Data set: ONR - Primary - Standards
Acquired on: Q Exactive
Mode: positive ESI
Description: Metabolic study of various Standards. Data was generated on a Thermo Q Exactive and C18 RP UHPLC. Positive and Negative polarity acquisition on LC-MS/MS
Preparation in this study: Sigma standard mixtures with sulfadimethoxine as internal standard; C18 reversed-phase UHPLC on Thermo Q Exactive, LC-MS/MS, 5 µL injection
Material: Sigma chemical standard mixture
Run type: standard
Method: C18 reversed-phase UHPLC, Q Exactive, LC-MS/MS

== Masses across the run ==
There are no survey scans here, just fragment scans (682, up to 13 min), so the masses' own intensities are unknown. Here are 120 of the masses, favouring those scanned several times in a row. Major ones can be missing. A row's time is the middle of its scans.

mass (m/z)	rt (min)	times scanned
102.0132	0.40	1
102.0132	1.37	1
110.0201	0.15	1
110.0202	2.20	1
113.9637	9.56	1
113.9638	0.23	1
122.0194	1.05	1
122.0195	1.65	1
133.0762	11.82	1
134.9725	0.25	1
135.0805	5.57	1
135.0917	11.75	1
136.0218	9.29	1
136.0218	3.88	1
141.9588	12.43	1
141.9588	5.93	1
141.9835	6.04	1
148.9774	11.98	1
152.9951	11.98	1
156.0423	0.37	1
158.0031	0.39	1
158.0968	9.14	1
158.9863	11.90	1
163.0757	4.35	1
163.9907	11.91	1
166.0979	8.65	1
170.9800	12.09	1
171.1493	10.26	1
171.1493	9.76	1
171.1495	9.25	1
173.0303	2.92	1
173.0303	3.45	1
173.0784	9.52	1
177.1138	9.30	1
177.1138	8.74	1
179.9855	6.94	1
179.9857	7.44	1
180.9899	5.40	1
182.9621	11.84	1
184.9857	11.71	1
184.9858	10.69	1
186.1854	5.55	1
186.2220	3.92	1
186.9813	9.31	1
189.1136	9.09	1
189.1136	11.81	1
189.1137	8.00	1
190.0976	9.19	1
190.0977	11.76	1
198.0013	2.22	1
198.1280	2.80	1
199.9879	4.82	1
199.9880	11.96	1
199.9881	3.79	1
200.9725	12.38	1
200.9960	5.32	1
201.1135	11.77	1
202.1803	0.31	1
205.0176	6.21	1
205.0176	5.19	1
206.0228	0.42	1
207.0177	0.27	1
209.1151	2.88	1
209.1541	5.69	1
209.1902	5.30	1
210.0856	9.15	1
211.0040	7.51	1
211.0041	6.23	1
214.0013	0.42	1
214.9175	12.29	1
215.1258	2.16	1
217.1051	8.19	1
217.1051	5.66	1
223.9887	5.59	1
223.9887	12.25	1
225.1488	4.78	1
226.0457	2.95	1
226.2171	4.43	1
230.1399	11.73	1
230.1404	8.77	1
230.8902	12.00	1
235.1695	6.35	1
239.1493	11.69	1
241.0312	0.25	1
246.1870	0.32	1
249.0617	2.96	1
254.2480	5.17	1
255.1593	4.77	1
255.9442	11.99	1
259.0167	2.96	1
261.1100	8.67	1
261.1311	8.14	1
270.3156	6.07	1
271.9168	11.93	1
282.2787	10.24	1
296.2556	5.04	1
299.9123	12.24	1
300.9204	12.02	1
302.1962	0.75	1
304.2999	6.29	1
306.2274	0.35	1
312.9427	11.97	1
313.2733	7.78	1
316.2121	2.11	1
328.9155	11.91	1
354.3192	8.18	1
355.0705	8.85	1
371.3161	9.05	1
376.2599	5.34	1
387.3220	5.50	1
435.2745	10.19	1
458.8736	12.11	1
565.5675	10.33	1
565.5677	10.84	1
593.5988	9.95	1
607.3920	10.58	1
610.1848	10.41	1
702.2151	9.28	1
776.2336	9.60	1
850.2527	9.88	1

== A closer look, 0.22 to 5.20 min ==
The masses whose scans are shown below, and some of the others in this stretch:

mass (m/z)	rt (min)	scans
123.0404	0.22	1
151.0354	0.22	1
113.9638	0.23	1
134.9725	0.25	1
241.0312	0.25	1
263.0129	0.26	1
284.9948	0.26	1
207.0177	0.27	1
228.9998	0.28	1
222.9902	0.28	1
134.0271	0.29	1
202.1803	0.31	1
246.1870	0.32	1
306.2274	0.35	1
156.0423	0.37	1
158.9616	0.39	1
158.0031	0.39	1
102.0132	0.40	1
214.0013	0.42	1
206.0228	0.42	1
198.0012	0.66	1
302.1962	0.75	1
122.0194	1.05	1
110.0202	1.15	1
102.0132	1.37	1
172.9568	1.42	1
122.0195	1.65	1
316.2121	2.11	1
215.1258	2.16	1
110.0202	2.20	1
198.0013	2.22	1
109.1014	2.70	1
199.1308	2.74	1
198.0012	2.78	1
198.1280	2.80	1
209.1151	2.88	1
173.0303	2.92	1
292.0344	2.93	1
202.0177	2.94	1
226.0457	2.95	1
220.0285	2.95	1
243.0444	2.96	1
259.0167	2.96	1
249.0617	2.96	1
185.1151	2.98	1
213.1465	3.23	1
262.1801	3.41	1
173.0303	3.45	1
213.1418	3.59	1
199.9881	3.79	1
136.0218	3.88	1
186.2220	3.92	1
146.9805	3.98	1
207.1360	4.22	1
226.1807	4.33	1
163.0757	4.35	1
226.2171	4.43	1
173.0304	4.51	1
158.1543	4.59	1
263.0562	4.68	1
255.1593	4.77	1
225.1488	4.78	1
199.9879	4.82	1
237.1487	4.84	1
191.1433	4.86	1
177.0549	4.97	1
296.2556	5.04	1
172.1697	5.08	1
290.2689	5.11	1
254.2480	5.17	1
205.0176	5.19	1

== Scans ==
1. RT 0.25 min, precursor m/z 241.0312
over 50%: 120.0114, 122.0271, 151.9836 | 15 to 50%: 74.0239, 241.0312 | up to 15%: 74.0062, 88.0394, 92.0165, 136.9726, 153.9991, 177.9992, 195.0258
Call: [M+H]+ of Cystine (C6H12N2O4S2); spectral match. NC(CSSCC(N)C(=O)O)C(=O)O. Belongs to Carboxylic acids and derivatives.
Assigned peaks: 74.0062 = C2H4NS+ loss of C4H9NO4S; 74.0239 = C2H4NO2+ loss of C4H9NO2S2; 88.0394 = C3H6NO2+ loss of C3H7NO2S2; 92.0165 = C2H6NOS+ loss of C4H7NO3S; 120.0114 = C3H6NO2S+ loss of C3H7NO2S; 122.0271 = C3H8NO2S+ loss of C3H5NO2S; 136.9726 = C3H5O2S2+ loss of C3H8N2O2; 151.9836 = C3H6NO2S2+ loss of C3H7NO2; 153.9991 = C3H8NO2S2+ loss of C3H5NO2; 177.9992 = C5H8NO2S2+ loss of CH5NO2; 195.0258 = C5H11N2O2S2+ loss of CH2O2; 241.0312 = C6H13N2O4S2+ precursor

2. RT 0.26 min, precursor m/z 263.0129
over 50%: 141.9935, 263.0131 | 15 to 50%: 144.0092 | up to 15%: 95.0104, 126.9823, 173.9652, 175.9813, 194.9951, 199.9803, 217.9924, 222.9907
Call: Elutes with scan 1, and the two masses fit one molecule, C6H12N2O4S2, as [M+H]+ there and [M+Na]+ here. [M+Na]+ of C6H12N2O4S2, probably Cystine, NC(CSSCC(N)C(=O)O)C(=O)O. (p = 0.79). Likely class: Carboxylic acids and derivatives.
Candidates for C6H12N2O4S2 [M+Na]+, with the chance of each: Cystine, NC(CSSCC(N)C(=O)O)C(=O)O (0.79); other (0.21)
Assigned peaks: 141.9935 = C3H5NNaO2S+ loss of C3H7NO2S; 144.0092 = C3H7NNaO2S+ loss of C3H5NO2S; 175.9813 = C3H7NNaO2S2+ loss of C3H5NO2; 217.9924 = C5H9NNaO3S2+ loss of CH3NO; 263.0131 = C6H12N2NaO4S2+ precursor

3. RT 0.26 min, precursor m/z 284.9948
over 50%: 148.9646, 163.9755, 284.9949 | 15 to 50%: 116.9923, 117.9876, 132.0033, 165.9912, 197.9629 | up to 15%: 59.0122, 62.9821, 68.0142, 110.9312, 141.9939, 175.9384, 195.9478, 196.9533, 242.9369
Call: Appears at about the same time as scan 1, and together they fit one molecule, C6H12N2O4S2, as [M+H]+ there and [M+2Na-H]+ here. From this scan alone: Likely inorganic or metal-containing ion. (p = 0.80)

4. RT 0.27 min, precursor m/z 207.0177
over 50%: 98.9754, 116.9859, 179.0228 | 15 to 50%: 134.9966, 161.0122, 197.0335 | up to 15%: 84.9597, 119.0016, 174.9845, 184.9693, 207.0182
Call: Probably not a sample metabolite as such: calcium adduct ion, CaC5H11O6+. (p = 0.91)

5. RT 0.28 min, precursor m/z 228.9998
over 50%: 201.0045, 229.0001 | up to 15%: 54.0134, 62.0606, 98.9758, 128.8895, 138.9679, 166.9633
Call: Losses from the precursor: CO to 201.0045.

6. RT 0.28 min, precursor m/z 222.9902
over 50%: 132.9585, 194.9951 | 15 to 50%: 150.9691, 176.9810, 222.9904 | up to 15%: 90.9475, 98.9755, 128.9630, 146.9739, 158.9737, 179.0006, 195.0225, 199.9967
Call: Candidate ion formulas, none certain: C6H7O7S+ 0.24; C4H10NaO5P2+ 0.14. Losses from the precursor: CO to 194.9951.

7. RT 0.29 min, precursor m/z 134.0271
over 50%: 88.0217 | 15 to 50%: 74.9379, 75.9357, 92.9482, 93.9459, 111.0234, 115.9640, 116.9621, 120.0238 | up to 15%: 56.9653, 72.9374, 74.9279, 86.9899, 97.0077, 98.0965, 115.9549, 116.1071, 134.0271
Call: Tentatively Thiazolidine-4-carboxylic acid, O=C(O)C1CSCN1 (C4H7NO2S, [M+H]+). Much of the strong signal is not assigned to this ion.

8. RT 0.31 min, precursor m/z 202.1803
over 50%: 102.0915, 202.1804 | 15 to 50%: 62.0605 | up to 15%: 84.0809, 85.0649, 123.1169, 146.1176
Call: 4-Hydroxy-1-(2-hydroxyethyl)-2,2,6,6-tetramethylpiperidine, C11H23NO2, [M+H]+, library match (level 2). SMILES CC1(C)CC(O)CC(C)(C)N1CCO.
Assigned peaks: 62.0605 = C2H8NO+ loss of C9H16O; 84.0809 = C5H10N+ tetrahydropyridinium (piperidine type); 85.0649 = C5H9O+ loss of C6H15NO; 102.0915 = C5H12NO+ loss of C6H12O; 123.1169 = C9H15+; 146.1176 = C7H16NO2+ loss of C4H8; 202.1804 = C11H24NO2+ precursor

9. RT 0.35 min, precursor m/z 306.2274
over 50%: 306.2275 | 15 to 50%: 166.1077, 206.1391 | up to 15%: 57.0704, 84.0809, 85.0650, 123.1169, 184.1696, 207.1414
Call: Precursor ion composition C15H32NO5+; no structure assigned.
Assigned peaks: 84.0809 = C5H10N+; 123.1169 = C9H15+; 166.1077 = C6H16NO4+ loss of C9H16O; 184.1696 = C11H22NO+ loss of C4H10O4; 206.1391 = C9H20NO4+ loss of C6H12O; 306.2275 = C15H32NO5+ precursor

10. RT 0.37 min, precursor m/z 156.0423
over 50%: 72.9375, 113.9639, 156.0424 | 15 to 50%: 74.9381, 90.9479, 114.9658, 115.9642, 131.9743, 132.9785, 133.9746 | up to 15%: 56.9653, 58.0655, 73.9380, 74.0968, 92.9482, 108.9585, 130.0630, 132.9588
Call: Likely inorganic or metal-containing ion. A better scan would help confirm this. (p = 0.78)

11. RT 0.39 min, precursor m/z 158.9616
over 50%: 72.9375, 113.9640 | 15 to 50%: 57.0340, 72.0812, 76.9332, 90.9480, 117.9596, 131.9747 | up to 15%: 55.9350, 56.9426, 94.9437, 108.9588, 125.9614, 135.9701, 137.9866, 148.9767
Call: Likely salt cluster ion. (p = 0.80)

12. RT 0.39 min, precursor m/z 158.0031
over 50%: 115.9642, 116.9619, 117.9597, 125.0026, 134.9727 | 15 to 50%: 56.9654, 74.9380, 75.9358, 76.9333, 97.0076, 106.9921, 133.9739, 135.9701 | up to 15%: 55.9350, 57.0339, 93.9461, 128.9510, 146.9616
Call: Likely inorganic or metal-containing ion. (p = 0.80)

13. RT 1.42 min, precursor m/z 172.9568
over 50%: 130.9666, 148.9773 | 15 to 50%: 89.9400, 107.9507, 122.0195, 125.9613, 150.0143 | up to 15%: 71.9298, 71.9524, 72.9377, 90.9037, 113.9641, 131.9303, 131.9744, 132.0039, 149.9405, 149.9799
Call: Likely inorganic or metal-containing ion. (p = 0.80)

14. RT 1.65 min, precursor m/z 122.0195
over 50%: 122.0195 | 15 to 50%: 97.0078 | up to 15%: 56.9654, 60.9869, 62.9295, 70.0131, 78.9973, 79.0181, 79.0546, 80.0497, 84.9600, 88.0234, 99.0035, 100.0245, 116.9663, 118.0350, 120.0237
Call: Unassigned.

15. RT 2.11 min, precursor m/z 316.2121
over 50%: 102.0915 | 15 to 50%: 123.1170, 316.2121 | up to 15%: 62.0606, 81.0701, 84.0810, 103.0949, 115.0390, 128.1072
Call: Likely formula C16H29NO5 ([M+H]+, ion C16H30NO5+). (p = 0.91). Likely class: Fatty Acyls.
Candidates for C16H29NO5 [M+H]+, with the chance of each: COC(=O)CCC(=O)OCCN1C(C)(C)CC(O)CC1(C)C (0.11); CC1(C)CC(OC(=O)CCCC(=O)O)CC(C)(C)N1CCO (in silico) (0.03); COC(=O)CCC(=O)OC1CC(C)(C)N(CCO)C(C)(C)C1 (in silico) (0.03); other (0.83)
Assigned peaks: 62.0606 = C2H8NO+; 81.0701 = C6H9+; 102.0915 = C5H12NO+; 115.0390 = C5H7O3+; 123.1170 = C9H15+ loss of C7H15NO5; 316.2121 = C16H30NO5+ precursor

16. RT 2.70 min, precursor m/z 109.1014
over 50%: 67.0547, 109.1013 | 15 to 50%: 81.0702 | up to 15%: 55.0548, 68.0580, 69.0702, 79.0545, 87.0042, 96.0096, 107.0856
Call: Ion formula C8H13+; adduct and structure open. (p = 1.00).
Assigned peaks: 55.0548 = C4H7+ loss of C4H6; 67.0547 = C5H7+ loss of C3H6; 79.0545 = C6H7+ loss of C2H6; 81.0702 = C6H9+ loss of C2H4; 109.1013 = C8H13+ precursor

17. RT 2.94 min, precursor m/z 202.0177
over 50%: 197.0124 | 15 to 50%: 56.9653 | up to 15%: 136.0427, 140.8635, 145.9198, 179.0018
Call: Probably not a sample metabolite as such: calcium adduct ion, CaC9H8NO2+. (p = 0.55)

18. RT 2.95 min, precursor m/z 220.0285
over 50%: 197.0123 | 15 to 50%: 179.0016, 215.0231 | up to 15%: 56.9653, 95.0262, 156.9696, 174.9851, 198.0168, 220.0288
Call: Likely metal adduct ion. (p = 0.87)

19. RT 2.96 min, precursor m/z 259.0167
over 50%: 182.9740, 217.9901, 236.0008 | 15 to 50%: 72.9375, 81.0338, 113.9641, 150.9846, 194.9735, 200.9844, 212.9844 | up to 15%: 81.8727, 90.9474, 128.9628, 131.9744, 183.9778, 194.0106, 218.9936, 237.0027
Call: Likely inorganic or metal-containing ion. (p = 0.80)

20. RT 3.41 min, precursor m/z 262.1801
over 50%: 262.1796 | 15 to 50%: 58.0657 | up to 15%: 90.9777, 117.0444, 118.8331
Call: Best ion formula, uncertain: C16H24NO2+. (p = 0.72).
Candidates for C16H25NO3 [M+H-H2O]+, with the chance of each: Axomadol, COc1cccc(C2(O)CC(O)CCC2CN(C)C)c1 (0.28); other (0.72)
Assigned peaks: 58.0657 = C3H8N+; 262.1796 = C16H24NO2+ precursor

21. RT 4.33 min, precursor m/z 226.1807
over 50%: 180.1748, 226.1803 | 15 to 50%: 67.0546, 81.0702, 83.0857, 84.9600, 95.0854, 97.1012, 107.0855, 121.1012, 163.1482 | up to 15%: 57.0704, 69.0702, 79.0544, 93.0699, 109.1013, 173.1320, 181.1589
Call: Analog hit: FA 13:1;O2 | [M+H-H2O]+ | delta -0.9840 | +HN -O. Ion formula C13H24NO2+. Probably O replaced by NH (such as acid to amide); the site is not known. The formula is firmer than the structure.
Assigned peaks: 57.0704 = C4H9+ loss of C9H15NO2; 67.0546 = C5H7+ loss of C8H17NO2; 69.0702 = C5H9+ loss of C8H15NO2; 79.0544 = C6H7+ loss of C7H17NO2; 81.0702 = C6H9+ loss of C7H15NO2; 83.0857 = C6H11+ loss of C7H13NO2; 93.0699 = C7H9+ loss of C6H15NO2; 95.0854 = C7H11+ loss of C6H13NO2; 97.1012 = C7H13+ loss of C6H11NO2; 107.0855 = C8H11+ loss of C5H13NO2; 109.1013 = C8H13+ loss of C5H11NO2; 121.1012 = C9H13+ loss of C4H11NO2; 163.1482 = C12H19+ loss of CH5NO2; 180.1748 = C12H22N+ loss of CH2O2; 181.1589 = C12H21O+ loss of CH3NO; 226.1803 = C13H24NO2+ precursor

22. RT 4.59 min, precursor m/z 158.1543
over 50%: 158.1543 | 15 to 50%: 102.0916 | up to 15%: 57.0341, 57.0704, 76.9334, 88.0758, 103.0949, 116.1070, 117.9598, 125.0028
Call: Likely formula C9H19NO ([M+H]+, ion C9H20NO+). (p = 0.97).
Assigned peaks: 57.0704 = C4H9+ loss of C5H11NO; 102.0916 = C5H12NO+ loss of C4H8; 158.1543 = C9H20NO+ precursor

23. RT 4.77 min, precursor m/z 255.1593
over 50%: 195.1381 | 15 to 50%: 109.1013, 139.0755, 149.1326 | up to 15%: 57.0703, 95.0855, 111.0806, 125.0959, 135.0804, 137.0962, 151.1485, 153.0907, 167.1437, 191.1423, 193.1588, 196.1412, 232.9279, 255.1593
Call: Likely formula C14H22O4 ([M+H]+, ion C14H23O4+). (p = 0.90).
Assigned peaks: 57.0703 = C4H9+ loss of C10H14O4; 95.0855 = C7H11+ loss of C7H12O4; 109.1013 = C8H13+ loss of C6H10O4; 125.0959 = C8H13O+ loss of C6H10O3; 135.0804 = C9H11O+ loss of C5H12O3; 137.0962 = C9H13O+ loss of C5H10O3; 139.0755 = C8H11O2+ loss of C6H12O2; 149.1326 = C11H17+ loss of C3H6O4; 151.1485 = C11H19+ loss of C3H4O4; 167.1437 = C11H19O+ loss of C3H4O3; 191.1423 = C13H19O+ loss of CH2O2 + H2O; 195.1381 = C12H19O2+ loss of C2H4O2; 255.1593 = C14H23O4+ precursor

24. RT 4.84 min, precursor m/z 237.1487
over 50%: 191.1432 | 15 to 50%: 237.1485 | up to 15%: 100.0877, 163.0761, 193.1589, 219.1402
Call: Likely formula C14H20O3 ([M+H]+, ion C14H21O3+). (p = 0.71).
Assigned peaks: 163.0761 = C10H11O2+ loss of C4H10O; 191.1432 = C13H19O+ loss of CH2O2; 193.1589 = C13H21O+ loss of CO2; 237.1485 = C14H21O3+ precursor

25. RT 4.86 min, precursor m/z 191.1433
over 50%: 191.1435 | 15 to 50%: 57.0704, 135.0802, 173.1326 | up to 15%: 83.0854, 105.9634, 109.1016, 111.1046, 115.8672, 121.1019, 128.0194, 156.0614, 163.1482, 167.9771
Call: Ion formula C13H19O+; adduct and structure open. (p = 0.99).
Assigned peaks: 57.0704 = C4H9+ loss of C9H10O; 83.0854 = C6H11+ loss of C7H8O; 109.1016 = C8H13+ loss of C5H6O; 121.1019 = C9H13+ loss of C4H6O; 135.0802 = C9H11O+ loss of C4H8; 163.1482 = C12H19+ loss of CO; 173.1326 = C13H17+ loss of H2O; 191.1435 = C13H19O+ precursor

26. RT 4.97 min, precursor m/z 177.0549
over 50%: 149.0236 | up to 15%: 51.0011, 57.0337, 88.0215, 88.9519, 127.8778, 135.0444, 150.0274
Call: [M+H-H2O]+ of C10H10O4, probably Monoethyl phthalate, CCOC(=O)c1ccccc1C(=O)O. (p = 0.73).
Candidates for C10H10O4 [M+H-H2O]+, with the chance of each: Monoethyl phthalate, CCOC(=O)c1ccccc1C(=O)O (0.73); other (0.27)
Assigned peaks: 57.0337 = C3H5O+ loss of C7H4O2; 135.0444 = C8H7O2+ loss of C2H2O; 149.0236 = C8H5O3+ loss of C2H4

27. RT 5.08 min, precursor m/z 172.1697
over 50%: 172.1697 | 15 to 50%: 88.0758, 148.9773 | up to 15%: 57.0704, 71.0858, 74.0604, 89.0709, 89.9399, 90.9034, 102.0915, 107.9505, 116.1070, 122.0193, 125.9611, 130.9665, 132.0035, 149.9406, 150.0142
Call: Likely formula C10H21NO ([M+H]+, ion C10H22NO+). (p = 0.99).
Candidates for C10H21NO [M+H]+, with the chance of each: Decanamide, CCCCCCCCCC(N)=O (0.48); other (0.52)
Assigned peaks: 57.0704 = C4H9+ loss of C6H13NO; 71.0858 = C5H11+ loss of C5H11NO; 74.0604 = C3H8NO+ loss of C7H14; 88.0758 = C4H10NO+ loss of C6H12; 102.0915 = C5H12NO+ loss of C5H10; 116.1070 = C6H14NO+ loss of C4H8; 172.1697 = C10H22NO+ precursor

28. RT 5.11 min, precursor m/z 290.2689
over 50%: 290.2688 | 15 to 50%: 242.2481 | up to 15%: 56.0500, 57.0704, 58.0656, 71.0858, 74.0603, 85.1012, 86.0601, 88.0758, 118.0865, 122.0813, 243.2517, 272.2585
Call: Ion formula C16H36NO3+; adduct and structure open. (p = 0.99). Likely class: Organonitrogen compounds.
Assigned peaks: 56.0500 = C3H6N+; 57.0704 = C4H9+; 58.0656 = C3H8N+; 71.0858 = C5H11+; 74.0603 = C3H8NO+; 88.0758 = C4H10NO+; 118.0865 = C5H12NO2+ loss of C11H24O; 122.0813 = C4H12NO3+ loss of C12H24; 242.2481 = C15H32NO+ loss of CH4O2; 272.2585 = C16H34NO2+ loss of H2O; 290.2688 = C16H36NO3+ precursor

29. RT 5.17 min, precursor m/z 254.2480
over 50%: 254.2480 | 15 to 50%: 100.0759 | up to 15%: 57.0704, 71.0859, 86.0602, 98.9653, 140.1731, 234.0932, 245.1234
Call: Ion formula C16H32NO+; adduct and structure open. (p = 0.99).
Assigned peaks: 57.0704 = C4H9+ loss of C12H23NO; 71.0859 = C5H11+ loss of C11H21NO; 86.0602 = C4H8NO+ loss of C12H24; 100.0759 = C5H10NO+ loss of C11H22; 254.2480 = C16H32NO+ precursor

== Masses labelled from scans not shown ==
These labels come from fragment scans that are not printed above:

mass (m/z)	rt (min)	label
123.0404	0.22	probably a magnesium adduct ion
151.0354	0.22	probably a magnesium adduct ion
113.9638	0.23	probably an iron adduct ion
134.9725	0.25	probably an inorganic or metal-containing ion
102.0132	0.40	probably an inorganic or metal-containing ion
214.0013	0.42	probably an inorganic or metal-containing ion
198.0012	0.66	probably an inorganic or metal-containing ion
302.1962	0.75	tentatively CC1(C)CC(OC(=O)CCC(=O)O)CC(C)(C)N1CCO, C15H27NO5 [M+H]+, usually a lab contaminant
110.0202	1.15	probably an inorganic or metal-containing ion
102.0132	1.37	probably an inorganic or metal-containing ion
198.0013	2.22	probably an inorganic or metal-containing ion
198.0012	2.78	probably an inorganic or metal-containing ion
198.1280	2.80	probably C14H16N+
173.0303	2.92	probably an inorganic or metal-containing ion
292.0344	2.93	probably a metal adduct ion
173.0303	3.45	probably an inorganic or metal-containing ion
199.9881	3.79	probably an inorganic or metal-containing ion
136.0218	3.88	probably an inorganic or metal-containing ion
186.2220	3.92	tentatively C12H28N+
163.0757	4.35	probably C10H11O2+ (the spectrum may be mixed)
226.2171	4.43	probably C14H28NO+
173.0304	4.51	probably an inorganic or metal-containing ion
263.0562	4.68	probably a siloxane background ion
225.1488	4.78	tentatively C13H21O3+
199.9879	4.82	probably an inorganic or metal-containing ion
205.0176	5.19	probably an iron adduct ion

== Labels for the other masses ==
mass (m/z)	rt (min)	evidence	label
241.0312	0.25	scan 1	putatively Cystine, C6H12N2O4S2 [M+H]+
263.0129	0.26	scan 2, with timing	probably [M+Na]+ of the molecule that gives 241.0312 (putatively Cystine)
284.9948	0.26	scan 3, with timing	probably [M+2Na-H]+ of the molecule that gives 241.0312 (putatively Cystine)
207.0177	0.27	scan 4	probably a calcium adduct ion
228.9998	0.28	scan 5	unlabelled
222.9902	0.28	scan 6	unlabelled
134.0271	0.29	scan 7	tentatively Thiazolidine-4-carboxylic acid, C4H7NO2S [M+H]+ (the spectrum may be mixed)
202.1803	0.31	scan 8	putatively 4-Hydroxy-1-(2-hydroxyethyl)-2,2,6,6-tetramethylpiperidine, C11H23NO2 [M+H]+, usually a lab contaminant
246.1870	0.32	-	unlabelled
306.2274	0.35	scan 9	C15H32NO5+
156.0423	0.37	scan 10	probably an inorganic or metal-containing ion
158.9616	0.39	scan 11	probably a salt cluster ion
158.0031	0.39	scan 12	probably an inorganic or metal-containing ion
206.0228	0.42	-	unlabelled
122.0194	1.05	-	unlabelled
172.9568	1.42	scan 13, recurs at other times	probably an inorganic or metal-containing ion (perhaps background, or a peak's tail)
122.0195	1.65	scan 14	unlabelled
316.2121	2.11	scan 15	probably C16H29NO5 [M+H]+
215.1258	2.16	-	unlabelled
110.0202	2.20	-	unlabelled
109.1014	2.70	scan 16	C8H13+
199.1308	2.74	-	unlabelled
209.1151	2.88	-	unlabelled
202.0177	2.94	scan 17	probably a calcium adduct ion
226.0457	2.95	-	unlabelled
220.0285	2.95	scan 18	probably a metal adduct ion
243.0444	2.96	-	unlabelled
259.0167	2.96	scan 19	probably an inorganic or metal-containing ion
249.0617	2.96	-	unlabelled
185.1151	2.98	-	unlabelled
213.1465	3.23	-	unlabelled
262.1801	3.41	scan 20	tentatively C16H24NO2+
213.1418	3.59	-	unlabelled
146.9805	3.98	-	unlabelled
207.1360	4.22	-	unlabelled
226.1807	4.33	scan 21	C13H24NO2+
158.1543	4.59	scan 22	probably C9H19NO [M+H]+
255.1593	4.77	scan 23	probably C14H22O4 [M+H]+
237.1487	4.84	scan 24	probably C14H20O3 [M+H]+
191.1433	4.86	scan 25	C13H19O+
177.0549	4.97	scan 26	likely Monoethyl phthalate, C10H10O4 [M+H-H2O]+, usually a lab contaminant
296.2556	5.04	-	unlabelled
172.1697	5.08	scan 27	probably C10H21NO [M+H]+
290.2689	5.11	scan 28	C16H36NO3+
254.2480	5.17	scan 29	C16H32NO+

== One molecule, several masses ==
- At 0.25 min, 3 masses probably come from one molecule, putatively Cystine (C6H12N2O4S2): 241.0312 [M+H]+, 263.0129 [M+Na]+ and 284.9948 [M+2Na-H]+.